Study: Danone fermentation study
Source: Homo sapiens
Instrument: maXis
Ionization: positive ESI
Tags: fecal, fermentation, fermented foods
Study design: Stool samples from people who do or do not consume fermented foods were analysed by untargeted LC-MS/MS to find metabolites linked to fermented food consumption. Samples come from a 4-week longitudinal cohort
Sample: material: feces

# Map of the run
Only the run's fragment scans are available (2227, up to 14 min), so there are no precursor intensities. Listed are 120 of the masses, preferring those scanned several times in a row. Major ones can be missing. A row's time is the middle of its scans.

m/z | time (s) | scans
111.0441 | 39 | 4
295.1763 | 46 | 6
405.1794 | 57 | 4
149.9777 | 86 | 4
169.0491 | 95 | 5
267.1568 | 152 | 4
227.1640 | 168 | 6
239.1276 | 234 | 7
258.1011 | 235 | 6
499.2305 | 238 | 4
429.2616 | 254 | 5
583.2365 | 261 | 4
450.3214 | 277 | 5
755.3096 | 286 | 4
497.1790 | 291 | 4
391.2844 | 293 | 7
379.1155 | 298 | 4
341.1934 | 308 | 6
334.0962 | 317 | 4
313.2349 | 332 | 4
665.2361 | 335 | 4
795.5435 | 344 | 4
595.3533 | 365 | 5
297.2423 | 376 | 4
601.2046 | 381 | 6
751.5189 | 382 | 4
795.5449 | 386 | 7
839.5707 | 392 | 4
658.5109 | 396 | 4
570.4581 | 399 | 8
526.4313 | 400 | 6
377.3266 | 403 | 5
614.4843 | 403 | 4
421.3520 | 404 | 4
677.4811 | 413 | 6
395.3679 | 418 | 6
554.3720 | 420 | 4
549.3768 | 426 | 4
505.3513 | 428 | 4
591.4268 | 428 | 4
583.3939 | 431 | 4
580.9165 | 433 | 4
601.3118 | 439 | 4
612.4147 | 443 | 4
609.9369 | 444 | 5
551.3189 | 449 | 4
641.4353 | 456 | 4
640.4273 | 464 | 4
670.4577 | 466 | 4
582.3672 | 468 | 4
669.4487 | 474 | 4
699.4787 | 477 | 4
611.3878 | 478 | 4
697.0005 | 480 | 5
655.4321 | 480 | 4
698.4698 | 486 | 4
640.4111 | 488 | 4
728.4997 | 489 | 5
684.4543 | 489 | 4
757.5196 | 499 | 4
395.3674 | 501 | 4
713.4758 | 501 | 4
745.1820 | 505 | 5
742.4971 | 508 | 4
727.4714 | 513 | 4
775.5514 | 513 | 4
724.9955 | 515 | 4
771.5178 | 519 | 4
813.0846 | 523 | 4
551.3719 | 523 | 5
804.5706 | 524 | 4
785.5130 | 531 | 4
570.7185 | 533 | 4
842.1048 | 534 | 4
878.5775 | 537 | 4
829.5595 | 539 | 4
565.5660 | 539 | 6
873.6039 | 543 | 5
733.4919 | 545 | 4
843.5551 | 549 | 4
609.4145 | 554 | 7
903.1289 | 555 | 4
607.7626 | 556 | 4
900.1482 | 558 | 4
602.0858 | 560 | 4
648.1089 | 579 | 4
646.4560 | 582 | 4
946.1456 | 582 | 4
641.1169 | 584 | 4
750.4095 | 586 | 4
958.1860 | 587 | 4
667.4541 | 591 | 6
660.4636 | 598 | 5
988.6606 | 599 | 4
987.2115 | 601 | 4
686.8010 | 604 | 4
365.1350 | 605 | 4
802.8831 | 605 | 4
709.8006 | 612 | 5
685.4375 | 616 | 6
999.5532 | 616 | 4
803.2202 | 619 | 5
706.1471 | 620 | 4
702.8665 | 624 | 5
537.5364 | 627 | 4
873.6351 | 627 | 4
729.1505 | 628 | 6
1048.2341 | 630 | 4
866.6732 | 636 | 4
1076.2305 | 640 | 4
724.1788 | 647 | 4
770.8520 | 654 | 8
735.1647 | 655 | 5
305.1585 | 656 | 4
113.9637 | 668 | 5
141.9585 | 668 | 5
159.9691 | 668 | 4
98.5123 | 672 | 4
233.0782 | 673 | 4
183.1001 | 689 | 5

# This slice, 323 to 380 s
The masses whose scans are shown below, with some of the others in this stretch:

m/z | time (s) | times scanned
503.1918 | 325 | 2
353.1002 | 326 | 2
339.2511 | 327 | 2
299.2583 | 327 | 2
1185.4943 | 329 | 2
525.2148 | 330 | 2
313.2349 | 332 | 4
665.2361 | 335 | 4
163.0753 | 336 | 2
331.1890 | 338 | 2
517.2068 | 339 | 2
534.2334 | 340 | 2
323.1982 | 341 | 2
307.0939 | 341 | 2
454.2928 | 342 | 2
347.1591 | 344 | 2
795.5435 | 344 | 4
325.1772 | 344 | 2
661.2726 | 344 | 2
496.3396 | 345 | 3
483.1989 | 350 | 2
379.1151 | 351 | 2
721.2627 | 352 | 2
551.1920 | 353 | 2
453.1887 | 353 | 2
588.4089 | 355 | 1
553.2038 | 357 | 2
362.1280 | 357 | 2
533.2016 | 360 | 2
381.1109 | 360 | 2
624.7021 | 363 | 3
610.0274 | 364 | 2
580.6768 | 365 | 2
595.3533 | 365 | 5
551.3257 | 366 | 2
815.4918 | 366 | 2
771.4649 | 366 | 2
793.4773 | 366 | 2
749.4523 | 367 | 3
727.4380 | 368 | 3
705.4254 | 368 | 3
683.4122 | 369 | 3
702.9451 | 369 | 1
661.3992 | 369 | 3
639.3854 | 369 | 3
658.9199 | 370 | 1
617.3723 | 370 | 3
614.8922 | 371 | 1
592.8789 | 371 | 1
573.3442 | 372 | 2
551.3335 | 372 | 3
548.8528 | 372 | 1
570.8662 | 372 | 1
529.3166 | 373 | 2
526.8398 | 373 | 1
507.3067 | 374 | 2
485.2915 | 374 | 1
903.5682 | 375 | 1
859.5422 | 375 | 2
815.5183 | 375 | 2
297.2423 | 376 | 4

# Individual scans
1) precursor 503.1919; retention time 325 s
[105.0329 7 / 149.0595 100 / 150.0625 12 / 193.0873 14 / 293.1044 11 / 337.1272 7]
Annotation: C26H31O10+; most likely C26H30O10 as [M+H]+. No structure assigned. Estimated probability 0.99.
Peak formulas, by exact mass:
  m/z 105.0329 C7H5O+
  m/z 149.0595 C9H9O2+
  m/z 337.1272 C17H21O7+
Ranked candidates for C26H30O10 [M+H]+:
  O=C(CCC(=O)OCCOCCOC(=O)c1ccccc1)OCCOCCOC(=O)c1ccccc1 (in silico) 22%
  none of these 78%

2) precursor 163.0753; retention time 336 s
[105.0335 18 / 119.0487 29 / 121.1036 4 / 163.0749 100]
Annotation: Ion formula C10H11O2+; adduct and structure open. Estimated probability 1.00.
Peak formulas, by exact mass:
  m/z 105.0335 C7H5O+ loss of C3H6O
  m/z 119.0487 C8H7O+ loss of C2H4O
  m/z 163.0749 C10H11O2+ precursor

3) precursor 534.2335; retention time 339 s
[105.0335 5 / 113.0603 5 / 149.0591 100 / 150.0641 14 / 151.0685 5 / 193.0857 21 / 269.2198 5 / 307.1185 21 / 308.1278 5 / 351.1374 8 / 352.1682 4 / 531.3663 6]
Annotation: C27H36NO10+; most likely C27H32O10 as [M+NH4]+. No structure assigned. Estimated probability 0.92. Likely class: Benzene and substituted derivatives.
Peak formulas, by exact mass:
  m/z 105.0335 C7H5O+
  m/z 113.0603 C6H9O2+
  m/z 149.0591 C9H9O2+
  m/z 193.0857 C11H13O3+
  m/z 307.1185 C16H19O6+
  m/z 308.1278 C19H18NO3+
  m/z 352.1682 C25H22NO+
Ranked candidates for C27H32O10 [M+NH4]+:
  O=C(CCCC(=O)OCCOCCOC(=O)c1ccccc1)OCCOCCOC(=O)c1ccccc1 (in silico) 20%
  none of these 80%

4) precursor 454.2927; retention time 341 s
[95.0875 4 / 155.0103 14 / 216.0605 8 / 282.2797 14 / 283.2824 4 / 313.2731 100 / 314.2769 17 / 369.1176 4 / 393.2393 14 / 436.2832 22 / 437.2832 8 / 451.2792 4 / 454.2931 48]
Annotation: LPE 16:0, C21H44NO7P, [M+H]+; lysophosphatidylethanolamine by its class-specific fragments. The spectrum gives chain length, not branching or attachment site.
Peak formulas, by exact mass:
  m/z 155.0103 C3H8O5P+
  m/z 282.2797 C18H36NO+
  m/z 313.2731 C19H37O3+
  m/z 393.2393 C19H38O6P+ loss of C2H7NO
  m/z 436.2832 C21H43NO6P+ loss of H2O
  m/z 454.2931 C21H45NO7P+ precursor

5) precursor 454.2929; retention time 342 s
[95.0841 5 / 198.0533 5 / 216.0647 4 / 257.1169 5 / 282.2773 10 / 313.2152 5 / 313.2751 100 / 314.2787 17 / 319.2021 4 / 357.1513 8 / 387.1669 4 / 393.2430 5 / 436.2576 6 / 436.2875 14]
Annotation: Fragments are those of a lysophosphatidylethanolamine. Mass fits LPE 16:0, C21H44NO7P, as [M+H]+. Branching and the place of the chain on the backbone are not determined.
Peak formulas, by exact mass:
  m/z 198.0533 C5H13NO5P+
  m/z 282.2773 C18H36NO+
  m/z 313.2152 C14H34O5P+
  m/z 313.2751 C19H37O3+
  m/z 319.2021 C16H32O4P+

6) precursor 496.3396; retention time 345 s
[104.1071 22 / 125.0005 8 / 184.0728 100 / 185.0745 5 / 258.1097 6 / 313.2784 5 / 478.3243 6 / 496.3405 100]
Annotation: LPC 16:0, C24H50NO7P, [M+H]+; lysophosphatidylcholine by its class-specific fragments. The spectrum gives chain length, not branching or attachment site.
Peak formulas, by exact mass:
  m/z 104.1071 C5H14NO+
  m/z 125.0005 C2H6O4P+
  m/z 184.0728 C5H15NO4P+
  m/z 258.1097 C8H21NO6P+
  m/z 496.3405 C24H51NO7P+ precursor

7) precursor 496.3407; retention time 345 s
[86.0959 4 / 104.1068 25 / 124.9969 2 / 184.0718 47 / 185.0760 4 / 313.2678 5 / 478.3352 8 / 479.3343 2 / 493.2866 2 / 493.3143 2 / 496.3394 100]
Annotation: LPC 16:0, C24H50NO7P, [M+H]+; lysophosphatidylcholine by its class-specific fragments.
Peak formulas, by exact mass:
  m/z 86.0959 C5H12N+
  m/z 104.1068 C5H14NO+
  m/z 496.3394 C24H51NO7P+ precursor

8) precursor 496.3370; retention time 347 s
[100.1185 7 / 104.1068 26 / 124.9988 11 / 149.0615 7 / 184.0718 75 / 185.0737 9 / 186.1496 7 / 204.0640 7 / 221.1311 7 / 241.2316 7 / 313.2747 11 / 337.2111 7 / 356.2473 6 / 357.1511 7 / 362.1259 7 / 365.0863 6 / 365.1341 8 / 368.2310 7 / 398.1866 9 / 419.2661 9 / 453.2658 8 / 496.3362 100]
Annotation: Fragments are those of a lysophosphatidylcholine. Mass fits LPC 16:0, C24H50NO7P, as [M+H]+.
Peak formulas, by exact mass:
  m/z 104.1068 C5H14NO+
  m/z 124.9988 C2H6O4P+
  m/z 186.1496 C10H20NO2+
  m/z 204.0640 C4H15NO6P+
  m/z 313.2747 C19H37O3+
  m/z 496.3362 C24H51NO7P+ precursor

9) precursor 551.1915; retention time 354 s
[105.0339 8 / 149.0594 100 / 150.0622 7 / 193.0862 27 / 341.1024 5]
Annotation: C30H31O10+; most likely C30H30O10 as [M+H]+. No structure assigned. Estimated probability 0.97.
Peak formulas, by exact mass:
  m/z 105.0339 C7H5O+
  m/z 149.0594 C9H9O2+
  m/z 193.0862 C11H13O3+
  m/z 341.1024 C19H17O6+
Ranked candidates for C30H30O10 [M+H]+:
  O=C(OCCOCCOC(=O)c1ccccc1C(=O)OCCOCCOC(=O)c1ccccc1)c1ccccc1 (in silico) 22%
  none of these 78%

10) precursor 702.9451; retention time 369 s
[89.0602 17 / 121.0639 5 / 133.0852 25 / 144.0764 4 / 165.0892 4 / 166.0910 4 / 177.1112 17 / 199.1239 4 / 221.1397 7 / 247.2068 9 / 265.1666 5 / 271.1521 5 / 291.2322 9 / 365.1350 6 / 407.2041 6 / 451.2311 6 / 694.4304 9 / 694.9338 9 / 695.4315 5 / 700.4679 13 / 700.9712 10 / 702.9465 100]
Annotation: Fragments with one fitting formula: 144.0764 C5H10N3O2+, 89.0602 C4H9O2+. Often a marker: 89.0602 (polyethylene glycol unit); isomers are possible.

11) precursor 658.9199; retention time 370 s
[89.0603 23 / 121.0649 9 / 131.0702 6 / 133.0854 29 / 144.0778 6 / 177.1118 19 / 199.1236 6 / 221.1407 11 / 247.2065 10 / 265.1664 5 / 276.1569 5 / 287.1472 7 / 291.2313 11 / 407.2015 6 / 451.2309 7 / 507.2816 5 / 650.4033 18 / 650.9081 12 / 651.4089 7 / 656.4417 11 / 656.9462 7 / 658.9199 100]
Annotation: Fragments with one fitting formula: 131.0702 C6H11O3+, 121.0649 C8H9O+, 89.0603 C4H9O2+. Often a marker: 89.0603 (polyethylene glycol unit); isomers are possible.

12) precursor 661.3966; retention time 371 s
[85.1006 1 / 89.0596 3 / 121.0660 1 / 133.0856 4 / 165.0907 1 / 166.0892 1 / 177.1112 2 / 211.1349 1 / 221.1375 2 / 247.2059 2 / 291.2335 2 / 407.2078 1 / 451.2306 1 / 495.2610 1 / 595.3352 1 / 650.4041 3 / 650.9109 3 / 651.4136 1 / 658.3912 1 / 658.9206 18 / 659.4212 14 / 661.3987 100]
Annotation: Ion formula probably C30H61O15+.

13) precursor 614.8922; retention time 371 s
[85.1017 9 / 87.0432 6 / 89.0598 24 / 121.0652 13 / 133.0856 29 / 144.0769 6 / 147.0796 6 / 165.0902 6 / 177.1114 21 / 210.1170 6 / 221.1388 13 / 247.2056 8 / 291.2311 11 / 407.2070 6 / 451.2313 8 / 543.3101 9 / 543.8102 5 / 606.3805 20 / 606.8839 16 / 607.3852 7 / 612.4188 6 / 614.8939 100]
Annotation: Fragments with one fitting formula: 121.0652 C8H9O+, 89.0598 C4H9O2+, 87.0432 C4H7O2+, 85.1017 C6H13+. Often a marker: 89.0598 (polyethylene glycol unit); isomers are possible.

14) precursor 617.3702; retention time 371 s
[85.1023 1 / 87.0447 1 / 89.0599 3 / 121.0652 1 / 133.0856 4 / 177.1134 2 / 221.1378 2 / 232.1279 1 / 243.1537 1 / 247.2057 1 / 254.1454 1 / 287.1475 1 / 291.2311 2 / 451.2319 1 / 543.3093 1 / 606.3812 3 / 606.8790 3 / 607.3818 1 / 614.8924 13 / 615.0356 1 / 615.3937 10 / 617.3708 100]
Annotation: Fragments with one fitting formula: 121.0652 C8H9O+, 89.0599 C4H9O2+, 87.0447 C4H7O2+. Often a marker: 89.0599 (polyethylene glycol unit); isomers are possible.

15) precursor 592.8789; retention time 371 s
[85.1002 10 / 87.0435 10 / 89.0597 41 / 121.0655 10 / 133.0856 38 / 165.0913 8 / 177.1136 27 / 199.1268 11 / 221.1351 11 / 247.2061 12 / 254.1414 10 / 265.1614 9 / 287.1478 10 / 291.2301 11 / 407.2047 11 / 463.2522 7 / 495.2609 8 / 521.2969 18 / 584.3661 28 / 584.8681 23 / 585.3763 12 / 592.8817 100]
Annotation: Fragments with one fitting formula: 121.0655 C8H9O+, 89.0597 C4H9O2+, 87.0435 C4H7O2+, 85.1002 C6H13+. Often a marker: 89.0597 (polyethylene glycol unit); isomers are possible.

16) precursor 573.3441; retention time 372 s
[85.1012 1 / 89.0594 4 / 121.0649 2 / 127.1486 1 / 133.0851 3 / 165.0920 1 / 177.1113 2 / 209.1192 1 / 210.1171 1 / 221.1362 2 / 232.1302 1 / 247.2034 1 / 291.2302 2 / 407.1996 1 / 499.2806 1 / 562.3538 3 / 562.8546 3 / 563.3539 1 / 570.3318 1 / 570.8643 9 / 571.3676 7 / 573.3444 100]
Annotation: Fragments with one fitting formula: 127.1486 C9H19+, 121.0649 C8H9O+, 89.0594 C4H9O2+, 85.1012 C6H13+. Often a marker: 89.0594 (polyethylene glycol unit); isomers are possible.

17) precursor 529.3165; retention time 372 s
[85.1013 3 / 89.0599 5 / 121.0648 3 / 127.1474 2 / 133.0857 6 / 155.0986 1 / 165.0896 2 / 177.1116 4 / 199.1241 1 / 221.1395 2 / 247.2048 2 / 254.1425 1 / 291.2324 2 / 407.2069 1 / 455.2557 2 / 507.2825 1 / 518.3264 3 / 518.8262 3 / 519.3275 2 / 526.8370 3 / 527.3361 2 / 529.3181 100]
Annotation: Ion formula probably C31H45O7+. This scan alone may not settle the call.

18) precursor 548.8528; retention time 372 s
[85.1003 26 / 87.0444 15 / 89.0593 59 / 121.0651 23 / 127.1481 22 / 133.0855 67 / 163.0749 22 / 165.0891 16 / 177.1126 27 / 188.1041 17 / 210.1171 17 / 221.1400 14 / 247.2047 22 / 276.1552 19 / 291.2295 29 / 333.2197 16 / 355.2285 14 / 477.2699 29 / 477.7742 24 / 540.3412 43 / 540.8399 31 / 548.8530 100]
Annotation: Fragments with one fitting formula: 127.1481 C9H19+, 121.0651 C8H9O+, 89.0593 C4H9O2+, 87.0444 C4H7O2+, 85.1003 C6H13+. Often a marker: 89.0593 (polyethylene glycol unit); isomers are possible.

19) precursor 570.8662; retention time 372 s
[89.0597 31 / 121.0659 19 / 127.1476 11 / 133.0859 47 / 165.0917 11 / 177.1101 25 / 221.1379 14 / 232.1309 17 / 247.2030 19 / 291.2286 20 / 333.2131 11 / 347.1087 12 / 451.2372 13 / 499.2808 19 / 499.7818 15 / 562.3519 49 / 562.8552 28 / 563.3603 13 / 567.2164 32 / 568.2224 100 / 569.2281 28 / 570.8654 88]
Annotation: Fragments with one fitting formula: 165.0917 C10H13O2+, 133.0859 C6H13O3+, 127.1476 C9H19+, 89.0597 C4H9O2+. Often a marker: 133.0859 (polyethylene glycol unit), 89.0597 (polyethylene glycol unit); isomers are possible.

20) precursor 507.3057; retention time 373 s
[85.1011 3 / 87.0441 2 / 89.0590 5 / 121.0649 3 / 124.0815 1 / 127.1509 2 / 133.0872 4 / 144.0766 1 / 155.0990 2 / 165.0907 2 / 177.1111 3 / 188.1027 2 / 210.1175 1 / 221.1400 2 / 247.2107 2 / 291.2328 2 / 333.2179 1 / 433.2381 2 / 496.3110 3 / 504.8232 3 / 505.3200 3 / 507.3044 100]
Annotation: Fragments with one fitting formula: 121.0649 C8H9O+, 89.0590 C4H9O2+, 87.0441 C4H7O2+, 85.1011 C6H13+. Often a marker: 89.0590 (polyethylene glycol unit); isomers are possible.

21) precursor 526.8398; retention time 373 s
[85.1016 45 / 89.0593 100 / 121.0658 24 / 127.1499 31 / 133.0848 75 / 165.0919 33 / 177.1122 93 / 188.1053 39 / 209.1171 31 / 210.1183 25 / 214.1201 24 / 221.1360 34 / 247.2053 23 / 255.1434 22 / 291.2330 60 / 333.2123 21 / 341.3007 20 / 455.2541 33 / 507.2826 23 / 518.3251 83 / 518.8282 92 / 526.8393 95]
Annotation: Fragments with one fitting formula: 89.0593 C4H9O2+, 85.1016 C6H13+. Often a marker: 89.0593 (polyethylene glycol unit); isomers are possible.

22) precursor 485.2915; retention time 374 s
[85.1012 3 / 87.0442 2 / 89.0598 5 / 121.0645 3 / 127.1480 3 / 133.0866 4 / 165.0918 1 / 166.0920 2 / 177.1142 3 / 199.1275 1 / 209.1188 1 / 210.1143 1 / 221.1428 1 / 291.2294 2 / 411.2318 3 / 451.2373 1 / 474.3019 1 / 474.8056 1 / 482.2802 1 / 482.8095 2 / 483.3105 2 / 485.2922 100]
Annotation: Fragments with one fitting formula: 165.0918 C10H13O2+, 133.0866 C6H13O3+, 127.1480 C9H19+, 89.0598 C4H9O2+, 87.0442 C4H7O2+, 85.1012 C6H13+. Often a marker: 133.0866 (polyethylene glycol unit), 89.0598 (polyethylene glycol unit); isomers are possible.

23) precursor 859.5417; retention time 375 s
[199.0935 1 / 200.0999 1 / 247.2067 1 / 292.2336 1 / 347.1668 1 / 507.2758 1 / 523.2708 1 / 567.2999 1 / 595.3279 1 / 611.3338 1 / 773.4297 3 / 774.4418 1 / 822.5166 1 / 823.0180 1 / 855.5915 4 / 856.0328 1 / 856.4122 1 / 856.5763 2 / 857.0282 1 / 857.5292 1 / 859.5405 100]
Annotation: Ion formula probably C43H80NaO15+. This scan alone may not settle the call.

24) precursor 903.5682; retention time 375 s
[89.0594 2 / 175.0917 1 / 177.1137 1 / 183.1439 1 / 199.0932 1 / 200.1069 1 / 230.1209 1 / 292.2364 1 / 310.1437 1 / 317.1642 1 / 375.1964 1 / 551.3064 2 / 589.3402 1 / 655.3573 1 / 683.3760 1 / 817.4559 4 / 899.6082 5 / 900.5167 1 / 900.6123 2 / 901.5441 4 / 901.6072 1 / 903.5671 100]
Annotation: Ion formula probably C45H84NaO16+. This ion alone may not settle the call.

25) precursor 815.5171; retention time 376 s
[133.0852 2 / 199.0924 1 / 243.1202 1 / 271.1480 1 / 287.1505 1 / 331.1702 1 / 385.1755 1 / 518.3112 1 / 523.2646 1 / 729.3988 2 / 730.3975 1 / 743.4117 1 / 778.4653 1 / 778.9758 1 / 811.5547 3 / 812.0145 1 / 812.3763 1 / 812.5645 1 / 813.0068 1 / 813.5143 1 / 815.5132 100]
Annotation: Ion formula probably C41H76NaO14+. This ion alone may not settle the call.

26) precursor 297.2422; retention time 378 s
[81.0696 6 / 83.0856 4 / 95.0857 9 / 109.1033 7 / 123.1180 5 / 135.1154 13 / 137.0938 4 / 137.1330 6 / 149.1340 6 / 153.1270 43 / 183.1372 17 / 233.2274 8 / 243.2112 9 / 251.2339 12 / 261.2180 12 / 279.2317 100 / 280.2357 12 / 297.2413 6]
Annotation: C18H33O3+; most likely C18H32O3 as [M+H]+. No structure assigned. Estimated probability 0.83.
Peak formulas, by exact mass:
  m/z 81.0696 C6H9+
  m/z 83.0856 C6H11+
  m/z 95.0857 C7H11+
  m/z 137.1330 C10H17+
  m/z 153.1270 C10H17O+
  m/z 183.1372 C11H19O2+
  m/z 233.2274 C17H29+ loss of CH2O2 + H2O
  m/z 243.2112 C18H27+ loss of 3 H2O
  m/z 279.2317 C18H31O2+ loss of H2O
  m/z 297.2413 C18H33O3+ precursor

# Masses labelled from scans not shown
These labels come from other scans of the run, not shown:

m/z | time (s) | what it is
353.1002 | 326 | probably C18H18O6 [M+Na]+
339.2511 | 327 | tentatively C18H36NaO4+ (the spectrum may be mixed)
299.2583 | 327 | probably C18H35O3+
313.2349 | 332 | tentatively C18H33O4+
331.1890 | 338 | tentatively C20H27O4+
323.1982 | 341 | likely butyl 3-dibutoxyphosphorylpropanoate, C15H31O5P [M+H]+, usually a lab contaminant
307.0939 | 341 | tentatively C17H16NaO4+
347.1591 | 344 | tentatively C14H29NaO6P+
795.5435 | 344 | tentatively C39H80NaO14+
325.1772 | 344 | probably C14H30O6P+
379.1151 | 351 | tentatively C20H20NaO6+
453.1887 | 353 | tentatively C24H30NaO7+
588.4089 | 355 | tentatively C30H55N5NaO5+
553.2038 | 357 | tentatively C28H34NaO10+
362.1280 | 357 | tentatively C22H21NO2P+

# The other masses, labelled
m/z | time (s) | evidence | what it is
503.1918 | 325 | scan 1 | probably C26H30O10 [M+H]+
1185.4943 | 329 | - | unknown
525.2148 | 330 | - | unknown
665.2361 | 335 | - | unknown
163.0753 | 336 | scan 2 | C10H11O2+
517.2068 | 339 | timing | probably [M+H]+ of the molecule that gives 534.2334 (C27H32O10)
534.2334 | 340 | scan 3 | probably C27H32O10 [M+NH4]+
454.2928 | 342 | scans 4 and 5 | LPE 16:0, C21H44NO7P [M+H]+
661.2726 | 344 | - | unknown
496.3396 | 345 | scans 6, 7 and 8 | LPC 16:0, C24H50NO7P [M+H]+
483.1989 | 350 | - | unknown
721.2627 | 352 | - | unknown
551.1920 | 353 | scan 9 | probably C30H30O10 [M+H]+
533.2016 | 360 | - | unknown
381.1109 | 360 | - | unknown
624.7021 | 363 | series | probably an ethoxylated polymer, one of a series with steps of C2H4O
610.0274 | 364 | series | probably an ethoxylated polymer, one of a series with steps of C2H4O
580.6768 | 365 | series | probably an ethoxylated polymer, one of a series with steps of C2H4O
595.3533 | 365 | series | probably an ethoxylated polymer, one of a series with steps of C2H4O
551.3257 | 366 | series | probably an ethoxylated polymer, one of a series with steps of C2H4O
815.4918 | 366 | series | probably an ethoxylated polymer, one of a series with steps of C2H4O
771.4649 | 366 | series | probably an ethoxylated polymer, one of a series with steps of C2H4O
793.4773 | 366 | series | probably an ethoxylated polymer, one of a series with steps of C2H4O
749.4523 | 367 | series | probably an ethoxylated polymer, one of a series with steps of C2H4O
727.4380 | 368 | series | probably an ethoxylated polymer, one of a series with steps of C2H4O
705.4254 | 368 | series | probably an ethoxylated polymer, one of a series with steps of C2H4O
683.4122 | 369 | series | probably an ethoxylated polymer, one of a series with steps of C2H4O
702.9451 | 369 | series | probably an ethoxylated polymer, one of a series with steps of C2H4O
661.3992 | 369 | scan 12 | tentatively C30H61O15+, in a PEG-type series, so probably a contaminant
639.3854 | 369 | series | probably an ethoxylated polymer, one of a series with steps of C2H4O
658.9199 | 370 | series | probably an ethoxylated polymer, one of a series with steps of C2H4O
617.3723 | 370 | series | probably an ethoxylated polymer, one of a series with steps of C2H4O
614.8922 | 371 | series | probably an ethoxylated polymer, one of a series with steps of C2H4O
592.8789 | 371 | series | probably an ethoxylated polymer, one of a series with steps of C2H4O
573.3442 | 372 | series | probably an ethoxylated polymer, one of a series with steps of C2H4O
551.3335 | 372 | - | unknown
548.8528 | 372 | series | probably an ethoxylated polymer, one of a series with steps of C2H4O
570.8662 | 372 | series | probably an ethoxylated polymer, one of a series with steps of C2H4O
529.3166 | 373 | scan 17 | tentatively C31H45O7+, in a PEG-type series, so probably a contaminant
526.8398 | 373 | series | probably an ethoxylated polymer, one of a series with steps of C2H4O
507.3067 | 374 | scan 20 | unknown
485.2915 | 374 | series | probably an ethoxylated polymer, one of a series with steps of C2H4O
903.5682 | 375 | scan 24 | tentatively C45H84NaO16+
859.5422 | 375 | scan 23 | tentatively C43H80NaO15+
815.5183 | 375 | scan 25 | tentatively C41H76NaO14+
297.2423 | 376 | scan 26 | probably C18H32O3 [M+H]+

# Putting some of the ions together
- At 340 s, 2 masses probably come from one molecule, C27H32O10: 534.2334 [M+NH4]+ and 517.2068 [M+H]+.